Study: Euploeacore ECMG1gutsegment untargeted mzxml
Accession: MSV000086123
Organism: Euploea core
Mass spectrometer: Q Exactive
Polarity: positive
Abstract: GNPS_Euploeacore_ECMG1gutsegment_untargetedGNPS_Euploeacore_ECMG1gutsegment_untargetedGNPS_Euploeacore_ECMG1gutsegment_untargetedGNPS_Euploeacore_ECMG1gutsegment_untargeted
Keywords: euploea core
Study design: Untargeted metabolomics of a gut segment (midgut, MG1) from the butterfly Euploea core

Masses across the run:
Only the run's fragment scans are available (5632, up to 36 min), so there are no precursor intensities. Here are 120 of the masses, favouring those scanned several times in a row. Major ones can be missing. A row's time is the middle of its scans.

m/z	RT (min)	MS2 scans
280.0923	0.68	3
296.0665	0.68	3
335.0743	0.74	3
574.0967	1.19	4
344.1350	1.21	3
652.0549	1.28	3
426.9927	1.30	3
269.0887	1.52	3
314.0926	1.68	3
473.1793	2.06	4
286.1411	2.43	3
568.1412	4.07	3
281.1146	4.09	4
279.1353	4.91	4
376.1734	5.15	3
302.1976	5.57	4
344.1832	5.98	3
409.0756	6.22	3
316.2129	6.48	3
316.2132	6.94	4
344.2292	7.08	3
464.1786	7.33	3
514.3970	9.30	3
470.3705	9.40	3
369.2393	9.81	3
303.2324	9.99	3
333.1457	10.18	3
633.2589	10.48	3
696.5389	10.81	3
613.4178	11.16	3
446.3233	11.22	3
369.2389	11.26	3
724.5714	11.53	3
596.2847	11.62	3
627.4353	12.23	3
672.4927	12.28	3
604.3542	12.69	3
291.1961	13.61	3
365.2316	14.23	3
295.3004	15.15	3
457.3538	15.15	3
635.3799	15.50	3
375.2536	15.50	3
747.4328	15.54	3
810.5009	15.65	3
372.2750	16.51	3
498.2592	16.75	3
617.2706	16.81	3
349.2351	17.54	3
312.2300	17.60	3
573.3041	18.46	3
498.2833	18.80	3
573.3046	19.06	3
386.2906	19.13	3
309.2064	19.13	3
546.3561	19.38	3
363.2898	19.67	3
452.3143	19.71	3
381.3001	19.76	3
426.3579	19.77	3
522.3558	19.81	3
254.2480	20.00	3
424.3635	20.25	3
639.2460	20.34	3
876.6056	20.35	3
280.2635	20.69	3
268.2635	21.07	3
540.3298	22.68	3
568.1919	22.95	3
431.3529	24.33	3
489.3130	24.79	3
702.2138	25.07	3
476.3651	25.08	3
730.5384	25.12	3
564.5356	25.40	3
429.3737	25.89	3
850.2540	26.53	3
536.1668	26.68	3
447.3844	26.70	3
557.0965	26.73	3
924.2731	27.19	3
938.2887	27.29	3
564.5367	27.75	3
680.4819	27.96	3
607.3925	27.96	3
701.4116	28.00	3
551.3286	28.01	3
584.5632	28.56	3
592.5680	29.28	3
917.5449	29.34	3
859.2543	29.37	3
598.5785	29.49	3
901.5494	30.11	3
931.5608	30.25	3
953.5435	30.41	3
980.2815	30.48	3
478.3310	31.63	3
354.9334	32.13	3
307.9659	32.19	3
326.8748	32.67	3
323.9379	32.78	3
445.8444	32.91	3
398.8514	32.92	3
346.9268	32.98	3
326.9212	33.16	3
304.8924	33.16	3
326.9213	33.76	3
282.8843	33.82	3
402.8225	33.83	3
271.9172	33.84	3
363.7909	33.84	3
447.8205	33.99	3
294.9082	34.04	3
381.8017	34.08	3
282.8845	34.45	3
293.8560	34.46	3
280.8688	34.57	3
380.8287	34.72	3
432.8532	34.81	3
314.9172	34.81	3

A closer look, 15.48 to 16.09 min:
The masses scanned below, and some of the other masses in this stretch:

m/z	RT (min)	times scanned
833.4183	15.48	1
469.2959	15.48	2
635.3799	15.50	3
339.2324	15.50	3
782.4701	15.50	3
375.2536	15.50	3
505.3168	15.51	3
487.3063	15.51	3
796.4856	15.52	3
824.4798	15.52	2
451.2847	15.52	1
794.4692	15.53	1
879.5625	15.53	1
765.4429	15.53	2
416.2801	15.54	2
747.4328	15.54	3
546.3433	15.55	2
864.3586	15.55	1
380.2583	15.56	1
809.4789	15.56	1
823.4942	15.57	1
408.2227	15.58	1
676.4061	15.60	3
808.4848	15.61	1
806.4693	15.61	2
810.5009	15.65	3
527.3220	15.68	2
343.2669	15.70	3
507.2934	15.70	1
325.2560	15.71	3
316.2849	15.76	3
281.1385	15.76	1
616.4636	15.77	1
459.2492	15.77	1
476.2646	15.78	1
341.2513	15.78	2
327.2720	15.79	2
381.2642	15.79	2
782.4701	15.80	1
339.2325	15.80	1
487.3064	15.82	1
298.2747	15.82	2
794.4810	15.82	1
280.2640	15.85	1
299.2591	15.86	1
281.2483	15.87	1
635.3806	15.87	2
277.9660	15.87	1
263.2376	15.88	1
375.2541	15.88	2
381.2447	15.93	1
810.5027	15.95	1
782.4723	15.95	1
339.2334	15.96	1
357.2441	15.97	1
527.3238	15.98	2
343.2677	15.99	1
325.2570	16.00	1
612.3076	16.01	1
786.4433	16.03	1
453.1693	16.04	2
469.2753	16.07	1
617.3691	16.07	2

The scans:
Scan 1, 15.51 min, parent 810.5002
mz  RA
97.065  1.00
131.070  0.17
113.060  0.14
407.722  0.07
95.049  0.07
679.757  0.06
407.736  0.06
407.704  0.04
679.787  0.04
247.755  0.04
Ion C43H72NO13+, likely [M+NH4]+ of C43H68O13; structure open.
Possible structures for C43H68O13 [M+NH4]+ (probability): CC1OC(OC2C(O)CC(OC3C(O)CC(OC4CCC5(C)C(CCC6(C)C5CC(O)C5(C)C(C7=CC(=O)OC7)CCC65C)C4)OC3C)OC2C)CC(O)C1O: 0.14; COC1CC(OC2CCC3(C)C(CCC4C3CCC3(C)C(C5=CC(=O)OC5)CCC43O)C2)OC(C)C1OC1CC(O)C(OC2CC(O)C(OC)C(C)O2)C(C)O1: 0.12; C=C1C=C(C2CCC3(O)C4CCC5CC(OC6CC(O)C(OC7CC(O)C(OC8CC(O)C(OC)C(C)O8)C(C)O7)C(C)O6)CCC5(C)C4CC(O)C23C)CO1: 0.06; COC1CC(OC2C(C)OC(OC3C(O)CC(OC4CCC5(C)C(CCC6C5CCC5(C)C(C7=CC(=O)OC7)CCC65O)C4)OC3C)CC2OC)OC(C)C1O: 0.05; something else: 0.63
Annotated peaks: 95.049 = C6H7O+; 97.065 = C6H9O+; 113.060 = C6H9O2+; 131.070 = C6H11O3+

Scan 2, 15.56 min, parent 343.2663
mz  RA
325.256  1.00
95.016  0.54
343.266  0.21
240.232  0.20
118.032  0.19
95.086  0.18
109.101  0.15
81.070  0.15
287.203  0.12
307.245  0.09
Ion C20H39O2S+, likely [M+H]+ of C20H38O2S; structure open.
Possible structures for C20H38O2S [M+H]+ (probability): CCCCCC=CCC=CCCCCCCCCS(=O)CCO (in silico): 0.18; something else: 0.82
Annotated peaks: 81.070 = C6H9+; 95.016 = C2H7O2S+; 95.086 = C7H11+; 109.101 = C8H13+; 287.203 = C16H31O2S+ loss of C4H8; 307.245 = C20H35S+ loss of 2 H2O; 325.256 = C20H37OS+ loss of H2O; 343.266 = precursor

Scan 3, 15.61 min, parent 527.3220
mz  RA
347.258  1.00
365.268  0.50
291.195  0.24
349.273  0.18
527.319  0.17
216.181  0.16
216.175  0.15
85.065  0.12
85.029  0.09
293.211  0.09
Tentative composition C28H47O9+.
Annotated peaks: 85.029 = C4H5O2+; 85.065 = C5H9O+; 291.195 = C18H27O3+; 293.211 = C18H29O3+; 347.258 = C22H35O3+; 349.273 = C22H37O3+; 365.268 = C22H37O4+; 527.319 = precursor

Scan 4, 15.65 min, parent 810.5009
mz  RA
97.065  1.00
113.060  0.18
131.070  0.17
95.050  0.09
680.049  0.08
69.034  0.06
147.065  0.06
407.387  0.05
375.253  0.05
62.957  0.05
Ion C43H72NO13+, likely [M+NH4]+ of C43H68O13; structure open. Class: Steroids and steroid derivatives.
Possible structures for C43H68O13 [M+NH4]+ (probability): COC1CC(OC2CCC3(C)C(CCC4C3CCC3(C)C(C5=CC(=O)OC5)CCC43O)C2)OC(C)C1OC1CC(O)C(OC2CC(O)C(OC)C(C)O2)C(C)O1: 0.14; CC1OC(OC2C(O)CC(OC3C(O)CC(OC4CCC5(C)C(CCC6(C)C5CC(O)C5(C)C(C7=CC(=O)OC7)CCC65C)C4)OC3C)OC2C)CC(O)C1O: 0.13; C=C1C=C(C2CCC3(O)C4CCC5CC(OC6CC(O)C(OC7CC(O)C(OC8CC(O)C(OC)C(C)O8)C(C)O7)C(C)O6)CCC5(C)C4CC(O)C23C)CO1: 0.08; COC1CC(OC2C(C)OC(OC3C(O)CC(OC4CCC5(C)C(CCC6C5CCC5(C)C(C7=CC(=O)OC7)CCC65O)C4)OC3C)CC2OC)OC(C)C1O: 0.06; something else: 0.59
Annotated peaks: 69.034 = C4H5O+; 95.050 = C6H7O+; 97.065 = C6H9O+; 113.060 = C6H9O2+; 131.070 = C6H11O3+; 147.065 = C6H11O4+; 375.253 = C23H35O4+

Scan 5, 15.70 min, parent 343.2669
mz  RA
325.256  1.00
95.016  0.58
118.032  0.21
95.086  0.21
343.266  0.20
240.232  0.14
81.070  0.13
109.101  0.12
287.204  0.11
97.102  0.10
Ion C20H39O2S+, likely [M+H]+ of C20H38O2S; structure open.
Possible structures for C20H38O2S [M+H]+ (probability): CCCCCC=CCC=CCCCCCCCCS(=O)CCO (in silico): 0.18; something else: 0.82
Annotated peaks: 81.070 = C6H9+; 95.016 = C2H7O2S+; 95.086 = C7H11+; 97.102 = C7H13+; 109.101 = C8H13+; 287.204 = C16H31O2S+ loss of C4H8; 325.256 = C20H37OS+ loss of H2O; 343.266 = precursor

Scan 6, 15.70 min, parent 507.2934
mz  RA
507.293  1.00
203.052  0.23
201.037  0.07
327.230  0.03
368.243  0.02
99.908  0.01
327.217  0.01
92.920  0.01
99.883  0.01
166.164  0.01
[M+Na]+ of C26H44O8; probably C=C1C(OC2OC(CO)C(O)C(O)C2O)CC2C(C)(C)C(O)CCC2(C)C1CCC(C)=CCO or a near isomer. Class: Prenol lipids.
Annotated peaks: 201.037 = C6H10NaO6+; 203.052 = C6H12NaO6+; 327.217 = C18H31O5+; 327.230 = C20H32NaO2+; 507.293 = precursor

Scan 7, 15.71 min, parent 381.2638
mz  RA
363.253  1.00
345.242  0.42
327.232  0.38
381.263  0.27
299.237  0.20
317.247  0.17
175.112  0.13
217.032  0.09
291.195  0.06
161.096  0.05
Ion formula C22H37O5+; adduct and structure open.
Annotated peaks: 161.096 = C11H13O+; 175.112 = C12H15O+; 291.195 = C18H27O3+ loss of C4H10O2; 299.237 = C21H31O+; 317.247 = C21H33O2+ loss of CH2O2 + H2O; 327.232 = C22H31O2+ loss of 3 H2O; 345.242 = C22H33O3+ loss of 2 H2O; 363.253 = C22H35O4+ loss of H2O; 381.263 = precursor

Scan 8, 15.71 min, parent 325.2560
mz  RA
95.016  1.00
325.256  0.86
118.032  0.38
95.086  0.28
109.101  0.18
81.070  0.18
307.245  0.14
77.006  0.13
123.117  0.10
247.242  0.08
Tentative composition C20H37OS+. Another ion of the same compound would help confirm this.

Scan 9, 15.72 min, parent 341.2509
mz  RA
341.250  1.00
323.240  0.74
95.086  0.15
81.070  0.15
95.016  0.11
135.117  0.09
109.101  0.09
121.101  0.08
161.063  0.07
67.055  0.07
Candidate ion formulas, none certain: C20H37O2S+, score 0.67. Under C20H37O2S+: fragment formulas: 323.240 C20H35OS+, 161.063 C7H13O2S+, 135.117 C10H15+, 121.101 C9H13+, 109.101 C8H13+, 95.086 C7H11+, 95.016 C2H7O2S+, 81.070 C6H9+, 67.055 C5H7+. Losses from the precursor: H2O to 323.240.

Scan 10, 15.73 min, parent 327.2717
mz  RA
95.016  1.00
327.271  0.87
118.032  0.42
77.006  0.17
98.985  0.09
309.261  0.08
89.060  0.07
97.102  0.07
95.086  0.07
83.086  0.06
Fragments with one fitting formula: 97.102 C7H13+, 95.086 C7H11+, 89.060 C4H9O2+, 83.086 C6H11+.

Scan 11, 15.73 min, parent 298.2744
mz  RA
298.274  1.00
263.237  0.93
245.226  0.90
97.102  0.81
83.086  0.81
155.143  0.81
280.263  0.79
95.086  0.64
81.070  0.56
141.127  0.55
Ion formula C18H36NO2+; adduct and structure open.
Annotated peaks: 81.070 = C6H9+; 83.086 = C6H11+; 95.086 = C7H11+; 97.102 = C7H13+; 141.127 = C9H17O+; 155.143 = C10H19O+; 245.226 = C18H29+ loss of 2 H2O + NH3; 263.237 = C18H31O+ loss of H2O + NH3; 280.263 = C18H34NO+ loss of H2O; 298.274 = precursor

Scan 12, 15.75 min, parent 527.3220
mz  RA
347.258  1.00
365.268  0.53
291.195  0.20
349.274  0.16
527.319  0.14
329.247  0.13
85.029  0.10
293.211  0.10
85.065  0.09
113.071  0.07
Tentative composition C28H47O9+.
Annotated peaks: 85.029 = C4H5O2+; 85.065 = C5H9O+; 291.195 = C18H27O3+; 293.211 = C18H29O3+; 329.247 = C22H33O2+; 347.258 = C22H35O3+; 349.274 = C22H37O3+; 365.268 = C22H37O4+; 527.319 = precursor

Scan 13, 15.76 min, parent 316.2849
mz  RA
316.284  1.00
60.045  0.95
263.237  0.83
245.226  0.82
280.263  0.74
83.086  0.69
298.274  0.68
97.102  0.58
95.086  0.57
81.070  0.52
Ion formula C18H38NO3+; adduct and structure open.
Annotated peaks: 60.045 = C2H6NO+; 81.070 = C6H9+; 83.086 = C6H11+; 95.086 = C7H11+; 97.102 = C7H13+; 245.226 = C18H29+; 263.237 = C18H31O+ loss of 2 H2O + NH3; 280.263 = C18H34NO+ loss of 2 H2O; 298.274 = C18H36NO2+ loss of H2O; 316.284 = precursor

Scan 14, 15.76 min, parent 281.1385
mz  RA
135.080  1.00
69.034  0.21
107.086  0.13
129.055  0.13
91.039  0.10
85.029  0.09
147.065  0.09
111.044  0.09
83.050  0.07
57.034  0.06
Ion formula C15H21O5+; adduct and structure open.
Possible structures for C15H22O6 [M+H-H2O]+ (probability): Cc1ccc(C2OC(CO)C(O)C(C(O)CO)O2)cc1C: 0.27; Cc1ccc(C2OCC(O)C(C(O)C(O)CO)O2)cc1C: 0.09; Cc1ccc(C2OCC(O)C(C(O)C(O)CO)O2)c(C)c1: 0.07; something else: 0.57
Annotated peaks: 57.034 = C3H5O+; 69.034 = C4H5O+; 83.050 = C5H7O+; 85.029 = C4H5O2+; 91.039 = C3H7O3+; 107.086 = C8H11+; 111.044 = C6H7O2+; 129.055 = C6H9O3+; 135.080 = C9H11O+; 147.065 = C6H11O4+

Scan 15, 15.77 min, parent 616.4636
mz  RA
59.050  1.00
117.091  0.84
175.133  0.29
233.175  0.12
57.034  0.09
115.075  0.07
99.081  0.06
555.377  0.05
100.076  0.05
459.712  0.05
[M+NH4]+ of C30H62O11, probably PPG (10), CC(O)COC(C)COC(C)COC(C)COC(C)COC(C)COC(C)COC(C)COC(C)COC(C)CO. Class: Organooxygen compounds.
Possible structures for C30H62O11 [M+NH4]+ (probability): PPG (10), CC(O)COC(C)COC(C)COC(C)COC(C)COC(C)COC(C)COC(C)COC(C)COC(C)CO: 0.78; CC(O)COC(C)COC(C)COC(C)COC(C)COCC(C)OCC(C)OCC(C)OCC(C)OCC(C)O: 0.06; something else: 0.16
Annotated peaks: 57.034 = C3H5O+; 59.050 = C3H7O+; 99.081 = C6H11O+; 115.075 = C6H11O2+; 117.091 = C6H13O2+; 175.133 = C9H19O3+; 233.175 = C12H25O4+

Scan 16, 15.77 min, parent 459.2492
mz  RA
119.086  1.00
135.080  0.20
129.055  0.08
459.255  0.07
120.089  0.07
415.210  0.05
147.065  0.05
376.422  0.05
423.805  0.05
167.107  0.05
Candidate ion formulas, none certain: C25H35N2O6+, score 0.26. Fragments with one fitting formula: 129.055 C6H9O3+, 119.086 C9H11+.

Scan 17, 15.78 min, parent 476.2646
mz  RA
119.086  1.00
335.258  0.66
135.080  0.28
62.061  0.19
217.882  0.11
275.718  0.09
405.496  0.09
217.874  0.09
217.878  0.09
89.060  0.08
Candidate ion formulas, none certain: C26H38NO7+, score 0.56. Under C26H38NO7+: fragment formulas: 335.258 C21H35O3+, 135.080 C9H11O+, 119.086 C9H11+.

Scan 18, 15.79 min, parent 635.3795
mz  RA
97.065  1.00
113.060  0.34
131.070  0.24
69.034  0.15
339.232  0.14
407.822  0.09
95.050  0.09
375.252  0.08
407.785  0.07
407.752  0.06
Ion C35H55O10+, likely [M+H]+ of C35H54O10; structure open. Class: Steroids and steroid derivatives.
Possible structures for C35H54O10 [M+H]+ (probability): CC1OC(OC2C(O)CC(OC3CCC4(C)C(CCC5C4CCC4(C)C(C6=CC(=O)OC6)CCC54O)C3)OC2C)CC(O)C1O: 0.44; something else: 0.56
Annotated peaks: 69.034 = C4H5O+; 95.050 = C6H7O+; 97.065 = C6H9O+; 113.060 = C6H9O2+; 131.070 = C6H11O3+; 339.232 = C23H31O2+; 375.252 = C23H35O4+

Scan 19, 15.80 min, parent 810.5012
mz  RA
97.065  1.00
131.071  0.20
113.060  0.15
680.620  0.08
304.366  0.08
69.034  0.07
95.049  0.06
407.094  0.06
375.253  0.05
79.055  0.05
Ion C43H72NO13+, likely [M+NH4]+ of C43H68O13; structure open.
Possible structures for C43H68O13 [M+NH4]+ (probability): COC1CC(OC2CCC3(C)C(CCC4C3CCC3(C)C(C5=CC(=O)OC5)CCC43O)C2)OC(C)C1OC1CC(O)C(OC2CC(O)C(OC)C(C)O2)C(C)O1: 0.14; CC1OC(OC2C(O)CC(OC3C(O)CC(OC4CCC5(C)C(CCC6(C)C5CC(O)C5(C)C(C7=CC(=O)OC7)CCC65C)C4)OC3C)OC2C)CC(O)C1O: 0.14; COC1CC(OC2C(C)OC(OC3C(O)CC(OC4CCC5(C)C(CCC6C5CCC5(C)C(C7=CC(=O)OC7)CCC65O)C4)OC3C)CC2OC)OC(C)C1O: 0.07; C=C1C=C(C2CCC3(O)C4CCC5CC(OC6CC(O)C(OC7CC(O)C(OC8CC(O)C(OC)C(C)O8)C(C)O7)C(C)O6)CCC5(C)C4CC(O)C23C)CO1: 0.07; something else: 0.58
Annotated peaks: 69.034 = C4H5O+; 79.055 = C6H7+; 95.049 = C6H7O+; 97.065 = C6H9O+; 113.060 = C6H9O2+; 131.071 = C6H11O3+; 375.253 = C23H35O4+

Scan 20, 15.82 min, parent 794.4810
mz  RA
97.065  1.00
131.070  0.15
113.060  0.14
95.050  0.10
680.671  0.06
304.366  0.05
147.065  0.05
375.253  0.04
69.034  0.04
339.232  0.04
Ion C41H68N3O12+, likely [M+NH4]+ of C41H64N2O12; structure open. Class: Steroids and steroid derivatives.
Possible structures for C41H64N2O12 [M+NH4]+ (probability): CC1OC(OC2C(O)CC(OC3C(O)CC(OC4CCC5(C)C(CCC6C5CC(O)C5(C)C(c7ccnnc7)CCC65O)C4)OC3C)OC2C)CC(O)C1O: 0.46; something else: 0.54
Annotated peaks: 69.034 = C4H5O+; 95.050 = C6H7O+; 97.065 = C6H9O+; 113.060 = C6H9O2+; 131.070 = C6H11O3+; 147.065 = C6H11O4+; 375.253 = C23H35O4+

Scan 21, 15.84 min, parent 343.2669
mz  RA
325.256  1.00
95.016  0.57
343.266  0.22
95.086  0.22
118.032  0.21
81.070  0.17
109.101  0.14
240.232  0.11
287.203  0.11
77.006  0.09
Ion C20H39O2S+, likely [M+H]+ of C20H38O2S; structure open.
Possible structures for C20H38O2S [M+H]+ (probability): CCCCCC=CCC=CCCCCCCCCS(=O)CCO (in silico): 0.18; something else: 0.82
Annotated peaks: 77.006 = C2H5OS+; 81.070 = C6H9+; 95.016 = C2H7O2S+; 95.086 = C7H11+; 109.101 = C8H13+; 287.203 = C16H31O2S+ loss of C4H8; 325.256 = C20H37OS+ loss of H2O; 343.266 = precursor

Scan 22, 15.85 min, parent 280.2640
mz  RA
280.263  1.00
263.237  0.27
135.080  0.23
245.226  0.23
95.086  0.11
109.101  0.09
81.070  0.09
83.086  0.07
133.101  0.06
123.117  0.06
Ion formula C18H34NO+; adduct and structure open.
Annotated peaks: 81.070 = C6H9+; 83.086 = C6H11+; 95.086 = C7H11+; 109.101 = C8H13+; 123.117 = C9H15+; 133.101 = C10H13+; 135.080 = C9H11O+; 245.226 = C18H29+ loss of H2O + NH3; 263.237 = C18H31O+ loss of NH3; 280.263 = precursor

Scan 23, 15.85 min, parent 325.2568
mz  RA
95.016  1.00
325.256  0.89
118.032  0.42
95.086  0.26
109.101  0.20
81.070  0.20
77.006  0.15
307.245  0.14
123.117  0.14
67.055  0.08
Tentative composition C20H37OS+. Another ion of the same compound would help confirm this.

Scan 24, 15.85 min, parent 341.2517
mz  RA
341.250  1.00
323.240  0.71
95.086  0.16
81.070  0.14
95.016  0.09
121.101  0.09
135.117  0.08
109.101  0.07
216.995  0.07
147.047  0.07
Candidate ion formulas, none certain: C20H37O2S+, score 0.47. Fragments with one fitting formula: 135.117 C10H15+, 121.101 C9H13+, 109.101 C8H13+, 95.086 C7H11+, 81.070 C6H9+.

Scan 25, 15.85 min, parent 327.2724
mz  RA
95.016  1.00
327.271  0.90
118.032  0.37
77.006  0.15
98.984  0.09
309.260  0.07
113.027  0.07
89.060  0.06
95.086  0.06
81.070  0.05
Fragments with one fitting formula: 95.086 C7H11+, 89.060 C4H9O2+, 81.070 C6H9+.

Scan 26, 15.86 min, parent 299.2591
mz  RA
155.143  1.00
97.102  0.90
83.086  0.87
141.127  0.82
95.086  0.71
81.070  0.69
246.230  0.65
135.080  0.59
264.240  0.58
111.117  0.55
Ion formula C18H35O3+; adduct and structure open.
Annotated peaks: 81.070 = C6H9+; 83.086 = C6H11+; 95.086 = C7H11+; 97.102 = C7H13+; 111.117 = C8H15+; 135.080 = C9H11O+; 141.127 = C9H17O+; 155.143 = C10H19O+

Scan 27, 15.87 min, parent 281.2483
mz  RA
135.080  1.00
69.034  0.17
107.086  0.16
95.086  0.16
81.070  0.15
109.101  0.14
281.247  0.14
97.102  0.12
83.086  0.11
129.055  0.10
Ion formula C18H33O2+; adduct and structure open.
Annotated peaks: 69.034 = C4H5O+; 81.070 = C6H9+; 83.086 = C6H11+; 95.086 = C7H11+; 97.102 = C7H13+; 107.086 = C8H11+; 109.101 = C8H13+; 135.080 = C9H11O+; 281.247 = precursor

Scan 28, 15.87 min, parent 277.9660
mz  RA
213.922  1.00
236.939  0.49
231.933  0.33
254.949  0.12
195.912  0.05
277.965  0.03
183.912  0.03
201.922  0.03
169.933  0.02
Likely inorganic or metal-containing ion.

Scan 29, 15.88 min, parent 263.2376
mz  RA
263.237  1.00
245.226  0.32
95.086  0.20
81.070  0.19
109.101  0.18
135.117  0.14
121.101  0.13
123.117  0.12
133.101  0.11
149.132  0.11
Ion formula C18H31O+; adduct and structure open. Class: Fatty Acyls.
Annotated peaks: 81.070 = C6H9+; 95.086 = C7H11+; 109.101 = C8H13+; 121.101 = C9H13+; 123.117 = C9H15+; 133.101 = C10H13+; 135.117 = C10H15+; 149.132 = C11H17+; 245.226 = C18H29+ loss of H2O; 263.237 = precursor

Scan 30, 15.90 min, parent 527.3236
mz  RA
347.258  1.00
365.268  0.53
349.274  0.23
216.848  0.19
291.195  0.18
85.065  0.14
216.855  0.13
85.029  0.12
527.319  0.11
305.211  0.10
Tentative composition C28H47O9+.
Annotated peaks: 85.029 = C4H5O2+; 85.065 = C5H9O+; 291.195 = C18H27O3+; 305.211 = C19H29O3+; 347.258 = C22H35O3+; 349.274 = C22H37O3+; 365.268 = C22H37O4+; 527.319 = precursor

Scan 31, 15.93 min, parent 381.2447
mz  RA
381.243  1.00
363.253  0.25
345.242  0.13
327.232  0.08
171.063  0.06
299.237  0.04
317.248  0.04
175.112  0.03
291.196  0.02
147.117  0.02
Fragments with one fitting formula: 147.117 C11H15+.

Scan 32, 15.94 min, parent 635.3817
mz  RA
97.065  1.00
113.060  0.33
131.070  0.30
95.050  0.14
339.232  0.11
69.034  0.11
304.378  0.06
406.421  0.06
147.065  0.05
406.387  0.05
Ion C35H55O10+, likely [M+H]+ of C35H54O10; structure open. Class: Steroids and steroid derivatives.
Possible structures for C35H54O10 [M+H]+ (probability): CC1OC(OC2C(O)CC(OC3CCC4(C)C(CCC5C4CCC4(C)C(C6=CC(=O)OC6)CCC54O)C3)OC2C)CC(O)C1O: 0.44; something else: 0.56
Annotated peaks: 69.034 = C4H5O+; 95.050 = C6H7O+; 97.065 = C6H9O+; 113.060 = C6H9O2+; 131.070 = C6H11O3+; 147.065 = C6H11O4+; 339.232 = C23H31O2+

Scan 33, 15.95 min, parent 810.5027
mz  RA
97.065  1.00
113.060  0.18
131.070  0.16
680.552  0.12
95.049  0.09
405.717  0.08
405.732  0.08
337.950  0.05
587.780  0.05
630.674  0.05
Ion C43H72NO13+, likely [M+NH4]+ of C43H68O13; structure open.
Possible structures for C43H68O13 [M+NH4]+ (probability): CC1OC(OC2C(O)CC(OC3C(O)CC(OC4CCC5(C)C(CCC6(C)C5CC(O)C5(C)C(C7=CC(=O)OC7)CCC65C)C4)OC3C)OC2C)CC(O)C1O: 0.12; COC1CC(OC2CCC3(C)C(CCC4C3CCC3(C)C(C5=CC(=O)OC5)CCC43O)C2)OC(C)C1OC1CC(O)C(OC2CC(O)C(OC)C(C)O2)C(C)O1: 0.10; COC1CC(OC2C(C)OC(OC3C(O)CC(OC4CCC5(C)C(CCC6C5CCC5(C)C(C7=CC(=O)OC7)CCC65O)C4)OC3C)CC2OC)OC(C)C1O: 0.05; C=C1C=C(C2CCC3(O)C4CCC5CC(OC6CC(O)C(OC7CC(O)C(OC8CC(O)C(OC)C(C)O8)C(C)O7)C(C)O6)CCC5(C)C4CC(O)C23C)CO1: 0.04; something else: 0.69
Annotated peaks: 95.049 = C6H7O+; 97.065 = C6H9O+; 113.060 = C6H9O2+; 131.070 = C6H11O3+

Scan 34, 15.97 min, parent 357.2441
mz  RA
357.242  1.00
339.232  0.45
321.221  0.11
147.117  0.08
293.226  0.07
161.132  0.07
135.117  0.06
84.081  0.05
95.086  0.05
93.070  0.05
Fragments with one fitting formula: 161.132 C12H17+, 147.117 C11H15+, 135.117 C10H15+, 95.086 C7H11+, 93.070 C7H9+, 84.081 C5H10N+.

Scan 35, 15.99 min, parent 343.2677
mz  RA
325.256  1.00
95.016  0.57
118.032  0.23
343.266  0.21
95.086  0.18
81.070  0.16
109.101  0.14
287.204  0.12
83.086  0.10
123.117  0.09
Ion C20H39O2S+, likely [M+H]+ of C20H38O2S; structure open.
Possible structures for C20H38O2S [M+H]+ (probability): CCCCCC=CCC=CCCCCCCCCS(=O)CCO (in silico): 0.18; something else: 0.82
Annotated peaks: 81.070 = C6H9+; 83.086 = C6H11+; 95.016 = C2H7O2S+; 95.086 = C7H11+; 109.101 = C8H13+; 123.117 = C9H15+; 287.204 = C16H31O2S+ loss of C4H8; 325.256 = C20H37OS+ loss of H2O; 343.266 = precursor

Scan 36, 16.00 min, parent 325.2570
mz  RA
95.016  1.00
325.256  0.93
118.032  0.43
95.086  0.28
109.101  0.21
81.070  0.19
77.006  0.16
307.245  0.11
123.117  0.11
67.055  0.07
Tentative composition C20H37OS+. Another ion of the same compound would help confirm this.

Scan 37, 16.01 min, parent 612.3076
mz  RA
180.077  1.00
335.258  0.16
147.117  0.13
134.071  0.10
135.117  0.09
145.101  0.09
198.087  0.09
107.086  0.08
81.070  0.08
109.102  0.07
Fragments with one fitting formula: 147.117 C11H15+, 145.101 C11H13+, 135.117 C10H15+, 134.071 C7H8N3+, 109.102 C8H13+, 107.086 C8H11+, 81.070 C6H9+.

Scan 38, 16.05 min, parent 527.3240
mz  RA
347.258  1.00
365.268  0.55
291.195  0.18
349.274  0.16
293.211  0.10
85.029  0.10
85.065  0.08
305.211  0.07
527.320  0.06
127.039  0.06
Tentative composition C28H47O9+.
Annotated peaks: 85.029 = C4H5O2+; 85.065 = C5H9O+; 127.039 = C6H7O3+; 291.195 = C18H27O3+; 293.211 = C18H29O3+; 305.211 = C19H29O3+; 347.258 = C22H35O3+; 349.274 = C22H37O3+; 365.268 = C22H37O4+; 527.320 = precursor

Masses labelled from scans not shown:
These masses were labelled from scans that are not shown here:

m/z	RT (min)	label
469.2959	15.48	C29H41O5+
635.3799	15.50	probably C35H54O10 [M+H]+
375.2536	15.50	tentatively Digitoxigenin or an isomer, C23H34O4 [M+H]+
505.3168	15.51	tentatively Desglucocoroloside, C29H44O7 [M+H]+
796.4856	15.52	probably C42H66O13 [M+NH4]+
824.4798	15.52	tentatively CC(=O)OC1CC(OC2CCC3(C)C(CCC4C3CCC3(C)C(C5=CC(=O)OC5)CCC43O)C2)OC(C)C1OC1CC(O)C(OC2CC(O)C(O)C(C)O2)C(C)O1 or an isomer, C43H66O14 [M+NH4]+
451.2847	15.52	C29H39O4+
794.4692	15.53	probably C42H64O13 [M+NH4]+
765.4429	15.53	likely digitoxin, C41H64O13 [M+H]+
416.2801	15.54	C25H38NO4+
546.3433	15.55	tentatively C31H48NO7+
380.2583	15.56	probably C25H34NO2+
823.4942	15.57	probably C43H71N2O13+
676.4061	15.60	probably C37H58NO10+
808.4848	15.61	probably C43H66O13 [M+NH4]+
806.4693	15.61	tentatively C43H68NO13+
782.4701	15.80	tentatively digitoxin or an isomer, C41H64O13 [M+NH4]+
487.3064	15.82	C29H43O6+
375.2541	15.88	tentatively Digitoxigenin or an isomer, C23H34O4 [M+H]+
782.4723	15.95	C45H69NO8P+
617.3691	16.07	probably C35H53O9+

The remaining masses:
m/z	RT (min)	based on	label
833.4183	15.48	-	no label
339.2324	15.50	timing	probably [M+H-2H2O]+ of the molecule that gives 375.2536 (tentatively Digitoxigenin or an isomer)
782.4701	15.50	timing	probably [M+NH4]+ of the molecule that gives 765.4429 (likely digitoxin)
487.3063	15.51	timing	probably [M+H-H2O]+ of the molecule that gives 505.3168 (tentatively Desglucocoroloside)
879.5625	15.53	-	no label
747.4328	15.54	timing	probably [M+H-H2O]+ of the molecule that gives 765.4429 (likely digitoxin)
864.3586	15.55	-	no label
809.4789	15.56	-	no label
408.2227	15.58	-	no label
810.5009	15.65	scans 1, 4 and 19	probably C43H68O13 [M+NH4]+
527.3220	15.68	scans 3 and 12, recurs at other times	tentatively C28H47O9+ (perhaps background, or a peak's tail)
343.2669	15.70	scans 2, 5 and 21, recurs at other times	probably C20H38O2S [M+H]+ (perhaps background, or a peak's tail)
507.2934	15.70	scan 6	likely C=C1C(OC2OC(CO)C(O)C(O)C2O)CC2C(C)(C)C(O)CCC2(C)C1CCC(C)=CCO or an isomer, C26H44O8 [M+Na]+
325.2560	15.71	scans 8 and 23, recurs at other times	tentatively C20H37OS+ (perhaps background, or a peak's tail)
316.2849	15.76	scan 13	C18H38NO3+
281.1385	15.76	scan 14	C15H21O5+
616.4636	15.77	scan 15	likely PPG (10), C30H62O11 [M+NH4]+, usually a lab contaminant
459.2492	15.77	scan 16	no label
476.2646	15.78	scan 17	no label
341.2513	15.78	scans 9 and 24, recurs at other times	no label (perhaps background, or a peak's tail)
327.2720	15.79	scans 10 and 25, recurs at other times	no label (perhaps background, or a peak's tail)
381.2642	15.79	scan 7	C22H37O5+
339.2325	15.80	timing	probably [M+H-2H2O]+ of the molecule that gives 375.2541 (tentatively Digitoxigenin or an isomer)
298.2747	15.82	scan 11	C18H36NO2+
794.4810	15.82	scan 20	probably C41H64N2O12 [M+NH4]+
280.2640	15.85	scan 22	C18H34NO+
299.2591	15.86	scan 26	C18H35O3+
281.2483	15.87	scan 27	C18H33O2+
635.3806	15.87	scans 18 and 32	probably C35H54O10 [M+H]+
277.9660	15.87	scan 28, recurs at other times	probably an inorganic or metal-containing ion (perhaps background, or a peak's tail)
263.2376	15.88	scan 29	C18H31O+
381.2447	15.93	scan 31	no label
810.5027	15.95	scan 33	probably C43H68O13 [M+NH4]+
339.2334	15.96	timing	probably [M+H-2H2O]+ of the molecule that gives 375.2541 (tentatively Digitoxigenin or an isomer)
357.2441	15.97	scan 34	no label
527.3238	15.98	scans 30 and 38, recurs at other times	tentatively C28H47O9+ (perhaps background, or a peak's tail)
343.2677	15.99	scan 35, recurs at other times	probably C20H38O2S [M+H]+ (perhaps background, or a peak's tail)
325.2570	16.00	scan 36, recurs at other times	tentatively C20H37OS+ (perhaps background, or a peak's tail)
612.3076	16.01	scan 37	no label
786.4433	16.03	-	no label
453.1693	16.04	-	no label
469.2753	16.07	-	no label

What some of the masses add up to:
- At 15.50 min, 2 masses probably come from one molecule, tentatively Digitoxigenin or an isomer (C23H34O4): 375.2536 [M+H]+ and 339.2324 [M+H-2H2O]+.
- At 15.51 min, 2 masses probably come from one molecule, tentatively Desglucocoroloside (C29H44O7): 505.3168 [M+H]+ and 487.3063 [M+H-H2O]+.
- At 15.53 min, 3 masses probably come from one molecule, likely digitoxin (C41H64O13): 765.4429 [M+H]+, 782.4701 [M+NH4]+ and 747.4328 [M+H-H2O]+.
- At 15.88 min, 3 masses probably come from one molecule, tentatively Digitoxigenin or an isomer (C23H34O4): 375.2541 [M+H]+, 339.2325 [M+H-2H2O]+ and 339.2334 [M+H-2H2O]+.